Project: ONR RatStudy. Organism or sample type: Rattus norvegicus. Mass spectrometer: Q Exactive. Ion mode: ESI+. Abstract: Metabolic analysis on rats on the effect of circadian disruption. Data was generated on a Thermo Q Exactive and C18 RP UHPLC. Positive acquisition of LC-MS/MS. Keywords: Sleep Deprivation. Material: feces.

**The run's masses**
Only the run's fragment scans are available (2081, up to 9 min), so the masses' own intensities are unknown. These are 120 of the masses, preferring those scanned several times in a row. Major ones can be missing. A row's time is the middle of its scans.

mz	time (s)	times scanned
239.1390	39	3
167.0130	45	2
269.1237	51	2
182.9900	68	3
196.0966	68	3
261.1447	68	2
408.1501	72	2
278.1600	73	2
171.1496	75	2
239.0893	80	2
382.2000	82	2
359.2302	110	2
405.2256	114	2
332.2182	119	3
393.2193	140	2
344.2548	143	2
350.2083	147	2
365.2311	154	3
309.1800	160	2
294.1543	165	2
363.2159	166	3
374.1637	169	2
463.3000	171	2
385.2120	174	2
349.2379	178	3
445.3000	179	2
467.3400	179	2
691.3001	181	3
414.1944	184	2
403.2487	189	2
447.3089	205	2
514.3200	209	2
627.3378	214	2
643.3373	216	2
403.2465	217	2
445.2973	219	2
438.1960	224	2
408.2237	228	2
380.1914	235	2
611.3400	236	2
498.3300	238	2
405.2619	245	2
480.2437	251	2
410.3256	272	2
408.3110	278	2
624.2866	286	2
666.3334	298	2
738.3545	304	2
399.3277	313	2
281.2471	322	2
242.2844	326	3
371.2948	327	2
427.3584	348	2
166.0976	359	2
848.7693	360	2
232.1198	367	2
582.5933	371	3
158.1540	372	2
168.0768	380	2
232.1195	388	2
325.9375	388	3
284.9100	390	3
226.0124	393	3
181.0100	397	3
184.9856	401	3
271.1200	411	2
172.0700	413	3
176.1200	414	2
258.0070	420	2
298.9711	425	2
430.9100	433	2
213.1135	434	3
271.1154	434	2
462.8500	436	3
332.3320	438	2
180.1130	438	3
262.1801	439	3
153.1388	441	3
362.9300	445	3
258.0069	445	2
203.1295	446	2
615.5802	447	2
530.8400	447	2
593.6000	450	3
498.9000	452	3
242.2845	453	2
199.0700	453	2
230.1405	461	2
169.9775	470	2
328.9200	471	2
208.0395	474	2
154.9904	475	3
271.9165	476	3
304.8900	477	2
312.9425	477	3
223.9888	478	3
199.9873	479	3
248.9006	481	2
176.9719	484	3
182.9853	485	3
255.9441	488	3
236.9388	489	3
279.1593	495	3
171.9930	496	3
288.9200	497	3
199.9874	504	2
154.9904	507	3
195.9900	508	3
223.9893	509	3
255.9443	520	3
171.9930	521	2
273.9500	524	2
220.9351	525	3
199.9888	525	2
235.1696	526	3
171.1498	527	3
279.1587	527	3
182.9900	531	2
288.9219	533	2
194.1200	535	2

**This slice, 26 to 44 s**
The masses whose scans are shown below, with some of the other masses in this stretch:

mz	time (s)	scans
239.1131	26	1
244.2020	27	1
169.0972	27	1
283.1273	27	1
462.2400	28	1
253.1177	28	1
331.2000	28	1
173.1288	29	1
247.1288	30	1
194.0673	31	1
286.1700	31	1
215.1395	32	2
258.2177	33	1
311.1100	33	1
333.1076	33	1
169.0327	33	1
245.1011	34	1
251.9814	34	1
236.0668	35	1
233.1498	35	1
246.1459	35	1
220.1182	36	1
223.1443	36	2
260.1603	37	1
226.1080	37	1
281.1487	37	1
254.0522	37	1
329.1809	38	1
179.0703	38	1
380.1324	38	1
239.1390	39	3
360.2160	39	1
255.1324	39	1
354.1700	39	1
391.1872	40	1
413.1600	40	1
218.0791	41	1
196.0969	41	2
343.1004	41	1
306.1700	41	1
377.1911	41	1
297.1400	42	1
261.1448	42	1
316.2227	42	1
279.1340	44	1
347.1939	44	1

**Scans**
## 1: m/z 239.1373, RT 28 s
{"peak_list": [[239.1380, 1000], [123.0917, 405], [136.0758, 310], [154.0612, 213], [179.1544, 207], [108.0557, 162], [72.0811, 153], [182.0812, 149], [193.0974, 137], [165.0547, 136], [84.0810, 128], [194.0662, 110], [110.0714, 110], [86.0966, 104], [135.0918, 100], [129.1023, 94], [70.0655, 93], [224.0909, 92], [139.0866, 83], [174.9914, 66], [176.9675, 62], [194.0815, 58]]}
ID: C10H20N2NaO3+; most likely C10H20N2O3 as [M+Na]+. No structure assigned. Estimated probability 0.71. Class: Carboxylic acids and derivatives. This ion alone may not settle the call.
Annotated peaks: 239.1380 C10H20N2NaO3+ (precursor); 139.0866 C7H11N2O+; 136.0758 C8H10NO+; 135.0918 C8H11N2+; 129.1023 C6H13N2O+; 123.0917 C7H11N2+; 86.0966 C5H12N+; 84.0810 C5H10N+; 72.0811 C4H10N+; 70.0655 C4H8N+

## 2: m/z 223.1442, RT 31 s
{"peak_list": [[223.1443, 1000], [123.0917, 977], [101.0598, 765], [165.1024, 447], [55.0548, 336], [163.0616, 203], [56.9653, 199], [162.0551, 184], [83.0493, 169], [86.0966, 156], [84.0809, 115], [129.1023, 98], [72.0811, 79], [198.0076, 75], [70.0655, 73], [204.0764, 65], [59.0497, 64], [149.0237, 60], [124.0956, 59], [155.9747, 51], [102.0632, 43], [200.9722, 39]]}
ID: Best ion formula, uncertain: C12H19N2O2+. Estimated probability 0.84.
Annotated peaks: 223.1443 C12H19N2O2+ (precursor); 165.1024 C9H13N2O+ (C3H6O lost); 129.1023 C6H13N2O+ (C6H6O lost); 123.0917 C7H11N2+; 101.0598 C5H9O2+; 86.0966 C5H12N+; 84.0809 C5H10N+; 83.0493 C5H7O+; 72.0811 C4H10N+; 70.0655 C4H8N+; 59.0497 C3H7O+; 55.0548 C4H7+

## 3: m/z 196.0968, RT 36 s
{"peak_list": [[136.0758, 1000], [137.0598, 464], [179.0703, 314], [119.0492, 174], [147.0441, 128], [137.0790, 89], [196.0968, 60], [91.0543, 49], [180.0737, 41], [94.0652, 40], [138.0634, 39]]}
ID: Tyrosine methyl ester, C10H13NO3, [M+H]+, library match (level 2). SMILES COC(=O)C(N)Cc1ccc(O)cc1 Stereochemistry is not determined.
Annotated peaks: 196.0968 C10H14NO3+ (precursor); 179.0703 C10H11O3+ (NH3 lost); 147.0441 C9H7O2+; 137.0598 C8H9O2+ (C2H5NO lost); 136.0758 C8H10NO+ tyrosine immonium; 119.0492 C8H7O+ (C2H7NO2 lost); 91.0543 C7H7+ benzyl/tropylium

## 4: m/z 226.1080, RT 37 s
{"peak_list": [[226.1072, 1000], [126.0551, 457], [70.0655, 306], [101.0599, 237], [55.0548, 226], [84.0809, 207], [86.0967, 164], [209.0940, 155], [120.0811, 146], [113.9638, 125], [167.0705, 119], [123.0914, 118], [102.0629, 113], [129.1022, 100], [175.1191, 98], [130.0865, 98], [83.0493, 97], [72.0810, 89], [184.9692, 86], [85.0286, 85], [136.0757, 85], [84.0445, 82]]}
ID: Best ion formula, uncertain: C11H16NO4+. Estimated probability 0.55.
Annotated peaks: 226.1072 C11H16NO4+ (precursor); 167.0705 C9H11O3+ (C2H5NO lost); 136.0757 C8H10NO+ (C3H6O3 lost); 130.0865 C6H12NO2+ (C5H4O2 lost); 126.0551 C6H8NO2+; 120.0811 C8H10N+; 101.0599 C5H9O2+; 86.0967 C5H12N+; 85.0286 C4H5O2+; 84.0809 C5H10N+; 84.0445 C4H6NO+; 83.0493 C5H7O+; 72.0810 C4H10N+; 70.0655 C4H8N+; 55.0548 C4H7+

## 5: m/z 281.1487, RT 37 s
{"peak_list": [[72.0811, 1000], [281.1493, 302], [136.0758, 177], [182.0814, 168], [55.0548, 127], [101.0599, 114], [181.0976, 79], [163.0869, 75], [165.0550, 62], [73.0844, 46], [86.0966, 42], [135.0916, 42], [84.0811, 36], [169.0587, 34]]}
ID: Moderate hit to Val-Tyr, CC(C)C(N)C(=O)NC(Cc1ccc(O)cc1)C(=O)O; C14H20N2O4 as [M+H]+. The formula is firmer than the structure. Belongs to Carboxylic acids and derivatives.
Annotated peaks: 281.1493 C14H21N2O4+ (precursor); 182.0814 C9H12NO3+ (C5H9NO lost); 165.0550 C9H9O3+; 136.0758 C8H10NO+; 72.0811 C4H10N+; 55.0548 C4H7+

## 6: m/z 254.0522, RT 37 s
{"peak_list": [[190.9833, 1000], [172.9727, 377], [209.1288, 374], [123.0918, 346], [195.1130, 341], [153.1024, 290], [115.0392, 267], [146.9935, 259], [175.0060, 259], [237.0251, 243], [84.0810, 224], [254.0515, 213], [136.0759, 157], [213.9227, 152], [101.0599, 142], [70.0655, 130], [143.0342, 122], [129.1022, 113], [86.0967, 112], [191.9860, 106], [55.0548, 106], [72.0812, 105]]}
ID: Best ion formula, uncertain: C8H16NO4S2+. Estimated probability 0.53.
Annotated peaks: 254.0515 C8H16NO4S2+ (precursor); 237.0251 C8H13O4S2+ (NH3 lost); 190.9833 C6H7O3S2+; 175.0060 C6H7O4S+; 172.9727 C6H5O2S2+; 146.9935 C5H7OS2+; 143.0342 C6H7O4+; 136.0759 C8H10NO+; 115.0392 C5H7O3+; 101.0599 C5H9O2+; 86.0967 C5H12N+; 84.0810 C5H10N+; 72.0812 C4H10N+; 70.0655 C4H8N+; 55.0548 C4H7+

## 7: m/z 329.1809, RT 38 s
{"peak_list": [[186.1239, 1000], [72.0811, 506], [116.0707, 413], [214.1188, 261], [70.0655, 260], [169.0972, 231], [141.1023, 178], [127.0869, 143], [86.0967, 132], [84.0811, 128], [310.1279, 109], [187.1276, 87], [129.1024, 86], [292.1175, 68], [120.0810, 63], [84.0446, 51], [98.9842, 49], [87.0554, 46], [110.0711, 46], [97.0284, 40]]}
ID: Tentatively Asn-Val-Pro, CC(C)C(NC(=O)C(N)CC(N)=O)C(=O)N1CCCC1C(=O)O or a related isomer (C14H24N4O5, [M+H]+). Estimated probability 0.59. Class: Carboxylic acids and derivatives.
Annotated peaks: 214.1188 C9H16N3O3+; 186.1239 C8H16N3O2+; 169.0972 C8H13N2O2+; 141.1023 C7H13N2O+; 129.1024 C6H13N2O+; 127.0869 C6H11N2O+; 120.0810 C8H10N+; 116.0707 C5H10NO2+; 110.0711 C5H8N3+; 97.0284 C5H5O2+; 87.0554 C3H7N2O+; 86.0967 C5H12N+; 84.0811 C5H10N+; 84.0446 C4H6NO+; 72.0811 C4H10N+; 70.0655 C4H8N+

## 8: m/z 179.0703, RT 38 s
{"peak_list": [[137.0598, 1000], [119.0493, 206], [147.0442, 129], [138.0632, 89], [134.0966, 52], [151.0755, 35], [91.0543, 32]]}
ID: Elutes with scan 3, and together they fit one molecule, C10H13NO3, as [M+H]+ there and [M+H-NH3]+ here. So this ion is probably C10H11O3+.
Annotated peaks: 147.0442 C9H7O2+ (CH4O lost); 137.0598 C8H9O2+ (C2H2O lost); 119.0493 C8H7O+ (C2H4O2 lost)

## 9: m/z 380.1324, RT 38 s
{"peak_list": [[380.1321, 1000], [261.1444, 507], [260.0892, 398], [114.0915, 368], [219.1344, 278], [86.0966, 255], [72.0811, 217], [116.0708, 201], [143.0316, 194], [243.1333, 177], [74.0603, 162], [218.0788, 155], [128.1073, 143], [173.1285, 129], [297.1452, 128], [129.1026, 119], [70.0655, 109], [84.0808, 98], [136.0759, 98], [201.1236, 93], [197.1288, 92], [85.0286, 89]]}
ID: Mass differences fit C6H10O5 to 218.0788. Fragments with one fitting formula: 116.0708 C5H10NO2+, 86.0966 C5H12N+, 85.0286 C4H5O2+, 84.0808 C5H10N+, 74.0603 C3H8NO+, 72.0811 C4H10N+, 70.0655 C4H8N+. Possible markers: 86.0966 (leucine or isoleucine immonium), 84.0808 (lysine or pipecolate immonium), 70.0655 (proline immonium). No formula scored well. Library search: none.

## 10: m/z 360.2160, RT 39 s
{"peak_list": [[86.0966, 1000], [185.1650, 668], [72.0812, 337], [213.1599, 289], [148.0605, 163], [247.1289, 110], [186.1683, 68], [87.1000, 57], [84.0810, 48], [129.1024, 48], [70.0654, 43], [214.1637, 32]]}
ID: C16H30N3O6+; most likely C16H29N3O6 as [M+H]+. No structure assigned. Estimated probability 0.97. Class: Polypeptides.
Annotated peaks: 247.1289 C10H19N2O5+; 213.1599 C11H21N2O2+; 185.1650 C10H21N2O+; 148.0605 C5H10NO4+; 129.1024 C6H13N2O+; 86.0966 C5H12N+; 84.0810 C5H10N+; 72.0812 C4H10N+; 70.0654 C4H8N+
Chance of each structure for C16H29N3O6 [M+H]+: 0.18 Leu-Val-Glu, CC(C)CC(N)C(=O)NC(C(=O)NC(CCC(=O)O)C(=O)O)C(C)C; 0.09 Ile-Val-Glu, CCC(C)C(N)C(=O)NC(C(=O)NC(CCC(=O)O)C(=O)O)C(C)C; 0.04 Val-Leu-Glu, CC(C)CC(NC(=O)C(N)C(C)C)C(=O)NC(CCC(=O)O)C(=O)O; 0.69 none of these

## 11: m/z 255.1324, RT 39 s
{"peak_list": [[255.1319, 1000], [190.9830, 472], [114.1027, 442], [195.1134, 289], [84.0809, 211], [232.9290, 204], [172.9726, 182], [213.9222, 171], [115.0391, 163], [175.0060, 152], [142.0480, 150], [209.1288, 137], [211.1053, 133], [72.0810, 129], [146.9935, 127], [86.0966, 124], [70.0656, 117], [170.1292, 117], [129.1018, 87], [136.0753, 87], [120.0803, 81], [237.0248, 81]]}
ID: Fragments with one fitting formula: 120.0803 C8H10N+, 115.0391 C5H7O3+, 86.0966 C5H12N+, 84.0809 C5H10N+, 72.0810 C4H10N+, 70.0656 C4H8N+. Possible markers: 120.0803 (phenylalanine immonium), 86.0966 (leucine or isoleucine immonium), 84.0809 (lysine or pipecolate immonium). No formula scored well. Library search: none.

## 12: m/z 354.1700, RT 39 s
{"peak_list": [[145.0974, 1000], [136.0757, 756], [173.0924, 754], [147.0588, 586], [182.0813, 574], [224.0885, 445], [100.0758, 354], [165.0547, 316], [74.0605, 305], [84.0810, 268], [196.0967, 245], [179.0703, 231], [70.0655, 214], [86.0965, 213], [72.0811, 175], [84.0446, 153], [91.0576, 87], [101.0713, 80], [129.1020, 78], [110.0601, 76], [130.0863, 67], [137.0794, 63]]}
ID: Fragments with one fitting formula: 101.0713 C4H9N2O+, 86.0965 C5H12N+, 84.0810 C5H10N+, 84.0446 C4H6NO+, 74.0605 C3H8NO+, 72.0811 C4H10N+, 70.0655 C4H8N+. Possible markers: 86.0965 (leucine or isoleucine immonium), 84.0810 (lysine or pipecolate immonium), 84.0446 (glutamate or glutamine fragment). No formula scored well. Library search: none.

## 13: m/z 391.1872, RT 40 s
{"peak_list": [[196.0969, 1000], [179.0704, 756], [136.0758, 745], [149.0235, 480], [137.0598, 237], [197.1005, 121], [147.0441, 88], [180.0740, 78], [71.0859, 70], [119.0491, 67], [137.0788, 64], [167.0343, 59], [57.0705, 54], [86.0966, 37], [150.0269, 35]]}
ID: Appears at about the same time as scan 3, and together they fit one molecule, C10H13NO3, as [M+H]+ there and [2M+H]+ here. The ion is then C20H27N2O6+.
Annotated peaks: 196.0969 C10H14NO3+; 179.0704 C10H11O3+; 167.0343 C8H7O4+; 149.0235 C8H5O3+; 147.0441 C9H7O2+; 137.0598 C8H9O2+; 136.0758 C8H10NO+; 119.0491 C8H7O+; 71.0859 C5H11+; 57.0705 C4H9+

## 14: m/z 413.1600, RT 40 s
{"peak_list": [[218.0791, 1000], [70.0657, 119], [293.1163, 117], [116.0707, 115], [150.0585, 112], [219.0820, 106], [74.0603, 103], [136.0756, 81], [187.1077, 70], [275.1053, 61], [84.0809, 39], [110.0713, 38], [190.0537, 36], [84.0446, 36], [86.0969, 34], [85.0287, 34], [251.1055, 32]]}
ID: Fragments with one fitting formula: 116.0707 C5H10NO2+, 74.0603 C3H8NO+, 70.0657 C4H8N+. No formula scored well. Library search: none.

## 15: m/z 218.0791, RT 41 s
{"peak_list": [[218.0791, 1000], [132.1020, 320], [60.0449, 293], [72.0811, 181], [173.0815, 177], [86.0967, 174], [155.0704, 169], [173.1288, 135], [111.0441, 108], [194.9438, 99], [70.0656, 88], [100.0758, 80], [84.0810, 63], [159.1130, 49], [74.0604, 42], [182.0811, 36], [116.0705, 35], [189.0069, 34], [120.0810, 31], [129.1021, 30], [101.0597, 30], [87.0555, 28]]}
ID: Comes out with scan 3, and the two masses fit one molecule, C10H13NO3, as [M+H]+ there and [M+Na]+ here. So this ion is probably C10H13NNaO3+.
Annotated peaks: 218.0791 C10H13NNaO3+ (precursor); 182.0811 C9H12NO3+ (CHNa lost); 173.0815 C9H12NNaO+•; 155.0704 C8H11O3+ (C2H2NNa lost); 120.0810 C8H10N+ (C2H3NaO3 lost); 116.0705 C5H10NO2+; 111.0441 C6H7O2+; 101.0597 C5H9O2+; 100.0758 C5H10NO+; 84.0810 C5H10N+; 74.0604 C3H8NO+; 72.0811 C4H10N+; 70.0656 C4H8N+; 60.0449 C2H6NO+

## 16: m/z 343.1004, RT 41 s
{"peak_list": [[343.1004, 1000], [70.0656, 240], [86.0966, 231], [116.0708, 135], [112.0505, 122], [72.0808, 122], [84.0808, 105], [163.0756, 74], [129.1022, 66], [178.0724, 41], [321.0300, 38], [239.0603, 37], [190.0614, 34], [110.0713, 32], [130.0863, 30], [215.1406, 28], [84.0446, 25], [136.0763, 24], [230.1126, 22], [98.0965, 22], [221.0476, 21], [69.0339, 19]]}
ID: Fragments with one fitting formula: 136.0763 C8H10NO+, 116.0708 C5H10NO2+, 98.0965 C6H12N+, 86.0966 C5H12N+, 84.0808 C5H10N+, 84.0446 C4H6NO+, 72.0808 C4H10N+, 70.0656 C4H8N+, 69.0339 C4H5O+. Possible markers: 86.0966 (leucine or isoleucine immonium), 84.0808 (lysine or pipecolate immonium), 70.0656 (proline immonium). No formula scored well. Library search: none.

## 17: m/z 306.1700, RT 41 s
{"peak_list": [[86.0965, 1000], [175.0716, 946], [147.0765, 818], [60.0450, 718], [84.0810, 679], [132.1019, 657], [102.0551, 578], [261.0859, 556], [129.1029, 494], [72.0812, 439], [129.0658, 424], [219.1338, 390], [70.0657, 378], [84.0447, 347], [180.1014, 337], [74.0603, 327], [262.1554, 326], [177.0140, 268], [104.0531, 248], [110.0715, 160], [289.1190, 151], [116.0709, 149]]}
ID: Fragments with one fitting formula: 129.1029 C6H13N2O+, 129.0658 C5H9N2O2+, 116.0709 C5H10NO2+, 102.0551 C4H8NO2+, 86.0965 C5H12N+, 84.0810 C5H10N+, 84.0447 C4H6NO+, 74.0603 C3H8NO+, 72.0812 C4H10N+, 70.0657 C4H8N+, 60.0450 C2H6NO+. Possible markers: 86.0965 (leucine or isoleucine immonium), 84.0810 (lysine or pipecolate immonium), 84.0447 (glutamate or glutamine fragment). No formula scored well. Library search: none.

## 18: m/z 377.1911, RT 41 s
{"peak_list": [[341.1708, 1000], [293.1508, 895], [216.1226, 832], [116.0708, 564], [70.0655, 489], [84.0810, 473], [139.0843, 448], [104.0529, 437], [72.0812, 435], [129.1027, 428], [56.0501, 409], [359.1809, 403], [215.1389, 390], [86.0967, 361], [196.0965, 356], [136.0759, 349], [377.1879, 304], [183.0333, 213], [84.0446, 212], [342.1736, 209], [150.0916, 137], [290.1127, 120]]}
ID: C16H29N2O8+; most likely C16H28N2O8 as [M+H]+. No structure assigned. Estimated probability 0.71.
Annotated peaks: 377.1879 C16H29N2O8+ (precursor); 359.1809 C16H27N2O7+ (H2O lost); 341.1708 C16H25N2O6+ (2 H2O lost); 293.1508 C15H21N2O4+; 290.1127 C11H18N2O7+•; 216.1226 C10H18NO4+; 215.1389 C10H19N2O3+; 196.0965 C10H14NO3+; 150.0916 C9H12NO+; 136.0759 C8H10NO+; 129.1027 C6H13N2O+; 116.0708 C5H10NO2+; 86.0967 C5H12N+; 84.0810 C5H10N+; 84.0446 C4H6NO+; 72.0812 C4H10N+; 70.0655 C4H8N+; 56.0501 C3H6N+

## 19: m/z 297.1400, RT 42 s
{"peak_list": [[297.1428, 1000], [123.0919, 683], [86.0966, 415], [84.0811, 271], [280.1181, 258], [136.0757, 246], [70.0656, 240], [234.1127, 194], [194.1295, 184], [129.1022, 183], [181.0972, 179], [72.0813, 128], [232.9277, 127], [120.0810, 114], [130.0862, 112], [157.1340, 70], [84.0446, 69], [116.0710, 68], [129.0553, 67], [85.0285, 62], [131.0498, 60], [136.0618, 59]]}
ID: Fragments with one fitting formula: 157.1340 C8H17N2O+, 123.0919 C7H11N2+, 120.0810 C8H10N+, 116.0710 C5H10NO2+, 86.0966 C5H12N+, 85.0285 C4H5O2+, 84.0811 C5H10N+, 84.0446 C4H6NO+, 72.0813 C4H10N+, 70.0656 C4H8N+. Possible markers: 120.0810 (phenylalanine immonium), 86.0966 (leucine or isoleucine immonium), 84.0811 (lysine or pipecolate immonium). No formula scored well. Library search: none.

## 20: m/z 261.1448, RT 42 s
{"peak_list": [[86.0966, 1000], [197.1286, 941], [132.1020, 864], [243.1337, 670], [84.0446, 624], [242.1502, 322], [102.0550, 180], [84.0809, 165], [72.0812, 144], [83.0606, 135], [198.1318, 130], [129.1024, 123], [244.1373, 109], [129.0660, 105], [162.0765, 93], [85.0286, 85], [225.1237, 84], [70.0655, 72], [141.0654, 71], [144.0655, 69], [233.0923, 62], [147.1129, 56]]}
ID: The ion is C11H21N2O5+. Estimated probability 1.00.
Annotated peaks: 243.1337 C11H19N2O4+ (H2O lost); 225.1237 C11H17N2O3+ (2 H2O lost); 197.1286 C10H17N2O2+ (CH2O2 + H2O lost); 162.0765 C6H12NO4+ (C5H9NO lost); 147.1129 C6H15N2O2+; 144.0655 C6H10NO3+; 141.0654 C6H9N2O2+; 132.1020 C6H14NO2+; 129.1024 C6H13N2O+; 129.0660 C5H9N2O2+; 102.0550 C4H8NO2+; 86.0966 C5H12N+; 85.0286 C4H5O2+; 84.0809 C5H10N+; 84.0446 C4H6NO+; 83.0606 C4H7N2+; 72.0812 C4H10N+; 70.0655 C4H8N+

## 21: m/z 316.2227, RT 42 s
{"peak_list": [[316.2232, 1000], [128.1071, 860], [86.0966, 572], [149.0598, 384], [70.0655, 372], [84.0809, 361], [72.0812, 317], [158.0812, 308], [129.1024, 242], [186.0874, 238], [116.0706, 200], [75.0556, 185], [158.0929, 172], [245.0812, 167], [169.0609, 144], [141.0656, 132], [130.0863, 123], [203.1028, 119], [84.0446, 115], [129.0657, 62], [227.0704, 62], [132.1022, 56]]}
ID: C15H30N3O4+; most likely C15H29N3O4 as [M+H]+. No structure assigned. Estimated probability 0.85.
Annotated peaks: 316.2232 C15H30N3O4+ (precursor); 203.1028 C8H15N2O4+; 186.0874 C7H12N3O3+; 169.0609 C7H9N2O3+; 158.0929 C6H12N3O2+; 158.0812 C7H12NO3+; 149.0598 C9H9O2+; 141.0656 C6H9N2O2+; 132.1022 C6H14NO2+; 130.0863 C6H12NO2+; 129.1024 C6H13N2O+; 129.0657 C5H9N2O2+; 128.1071 C7H14NO+; 116.0706 C5H10NO2+; 86.0966 C5H12N+; 84.0809 C5H10N+; 84.0446 C4H6NO+; 75.0556 C2H7N2O+; 72.0812 C4H10N+; 70.0655 C4H8N+
Chance of each structure for C15H29N3O4 [M+H]+: 0.10 CCCC(=O)NCCCNCCCCNC(=O)CCC(=O)O (in silico); 0.05 CC(C)C(=O)NCCCNCCCCNC(=O)CCC(=O)O (in silico); 0.85 none of these

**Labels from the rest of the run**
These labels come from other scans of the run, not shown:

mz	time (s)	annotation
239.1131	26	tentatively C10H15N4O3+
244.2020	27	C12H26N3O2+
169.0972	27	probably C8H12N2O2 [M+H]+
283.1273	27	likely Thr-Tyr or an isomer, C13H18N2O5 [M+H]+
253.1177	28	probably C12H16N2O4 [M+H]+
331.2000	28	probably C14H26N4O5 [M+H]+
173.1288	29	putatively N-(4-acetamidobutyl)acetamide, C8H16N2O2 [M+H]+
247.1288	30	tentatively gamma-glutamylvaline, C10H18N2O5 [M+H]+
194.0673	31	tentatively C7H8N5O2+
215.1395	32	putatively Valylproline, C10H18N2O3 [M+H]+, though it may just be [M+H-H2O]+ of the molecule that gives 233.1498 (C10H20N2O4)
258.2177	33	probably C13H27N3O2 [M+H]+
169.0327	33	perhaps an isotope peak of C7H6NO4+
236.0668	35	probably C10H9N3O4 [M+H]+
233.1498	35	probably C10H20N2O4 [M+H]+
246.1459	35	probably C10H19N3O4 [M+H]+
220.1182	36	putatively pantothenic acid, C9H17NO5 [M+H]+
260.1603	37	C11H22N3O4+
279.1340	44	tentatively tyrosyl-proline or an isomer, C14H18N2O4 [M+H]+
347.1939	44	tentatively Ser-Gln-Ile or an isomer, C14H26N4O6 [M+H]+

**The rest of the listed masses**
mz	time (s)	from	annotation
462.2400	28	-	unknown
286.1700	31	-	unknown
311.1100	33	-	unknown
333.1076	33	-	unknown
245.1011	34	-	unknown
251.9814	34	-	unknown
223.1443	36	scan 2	tentatively C12H19N2O2+
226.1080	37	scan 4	tentatively C11H16NO4+
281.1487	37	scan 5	tentatively Val-Tyr or an isomer, C14H20N2O4 [M+H]+
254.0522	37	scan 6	tentatively C8H16NO4S2+
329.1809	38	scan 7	tentatively Asn-Val-Pro or an isomer, C14H24N4O5 [M+H]+
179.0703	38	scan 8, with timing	probably [M+H-NH3]+ of the molecule that gives 196.0969 (putatively Tyrosine methyl ester)
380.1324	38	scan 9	unknown
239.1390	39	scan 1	probably C10H20N2O3 [M+Na]+
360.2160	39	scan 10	probably C16H29N3O6 [M+H]+
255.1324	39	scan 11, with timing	probably [M+Na]+ of the molecule that gives 233.1498 (C10H20N2O4)
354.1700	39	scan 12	unknown
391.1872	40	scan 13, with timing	probably [2M+H]+ of the molecule that gives 196.0969 (putatively Tyrosine methyl ester)
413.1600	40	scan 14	unknown
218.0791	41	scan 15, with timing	probably [M+Na]+ of the molecule that gives 196.0969 (putatively Tyrosine methyl ester)
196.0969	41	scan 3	putatively Tyrosine methyl ester, C10H13NO3 [M+H]+
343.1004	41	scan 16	unknown
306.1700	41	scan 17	unknown
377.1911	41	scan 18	probably C16H28N2O8 [M+H]+
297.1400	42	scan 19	unknown
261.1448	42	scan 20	C11H21N2O5+
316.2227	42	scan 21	probably C15H29N3O4 [M+H]+

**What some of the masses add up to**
- At 35 s, 2 masses probably come from one molecule, C10H20N2O4: 233.1498 [M+H]+ and 255.1324 [M+Na]+.
- At 41 s, 4 masses probably come from one molecule, putatively Tyrosine methyl ester (C10H13NO3): 196.0969 [M+H]+, 218.0791 [M+Na]+, 391.1872 [2M+H]+ and 179.0703 [M+H-NH3]+.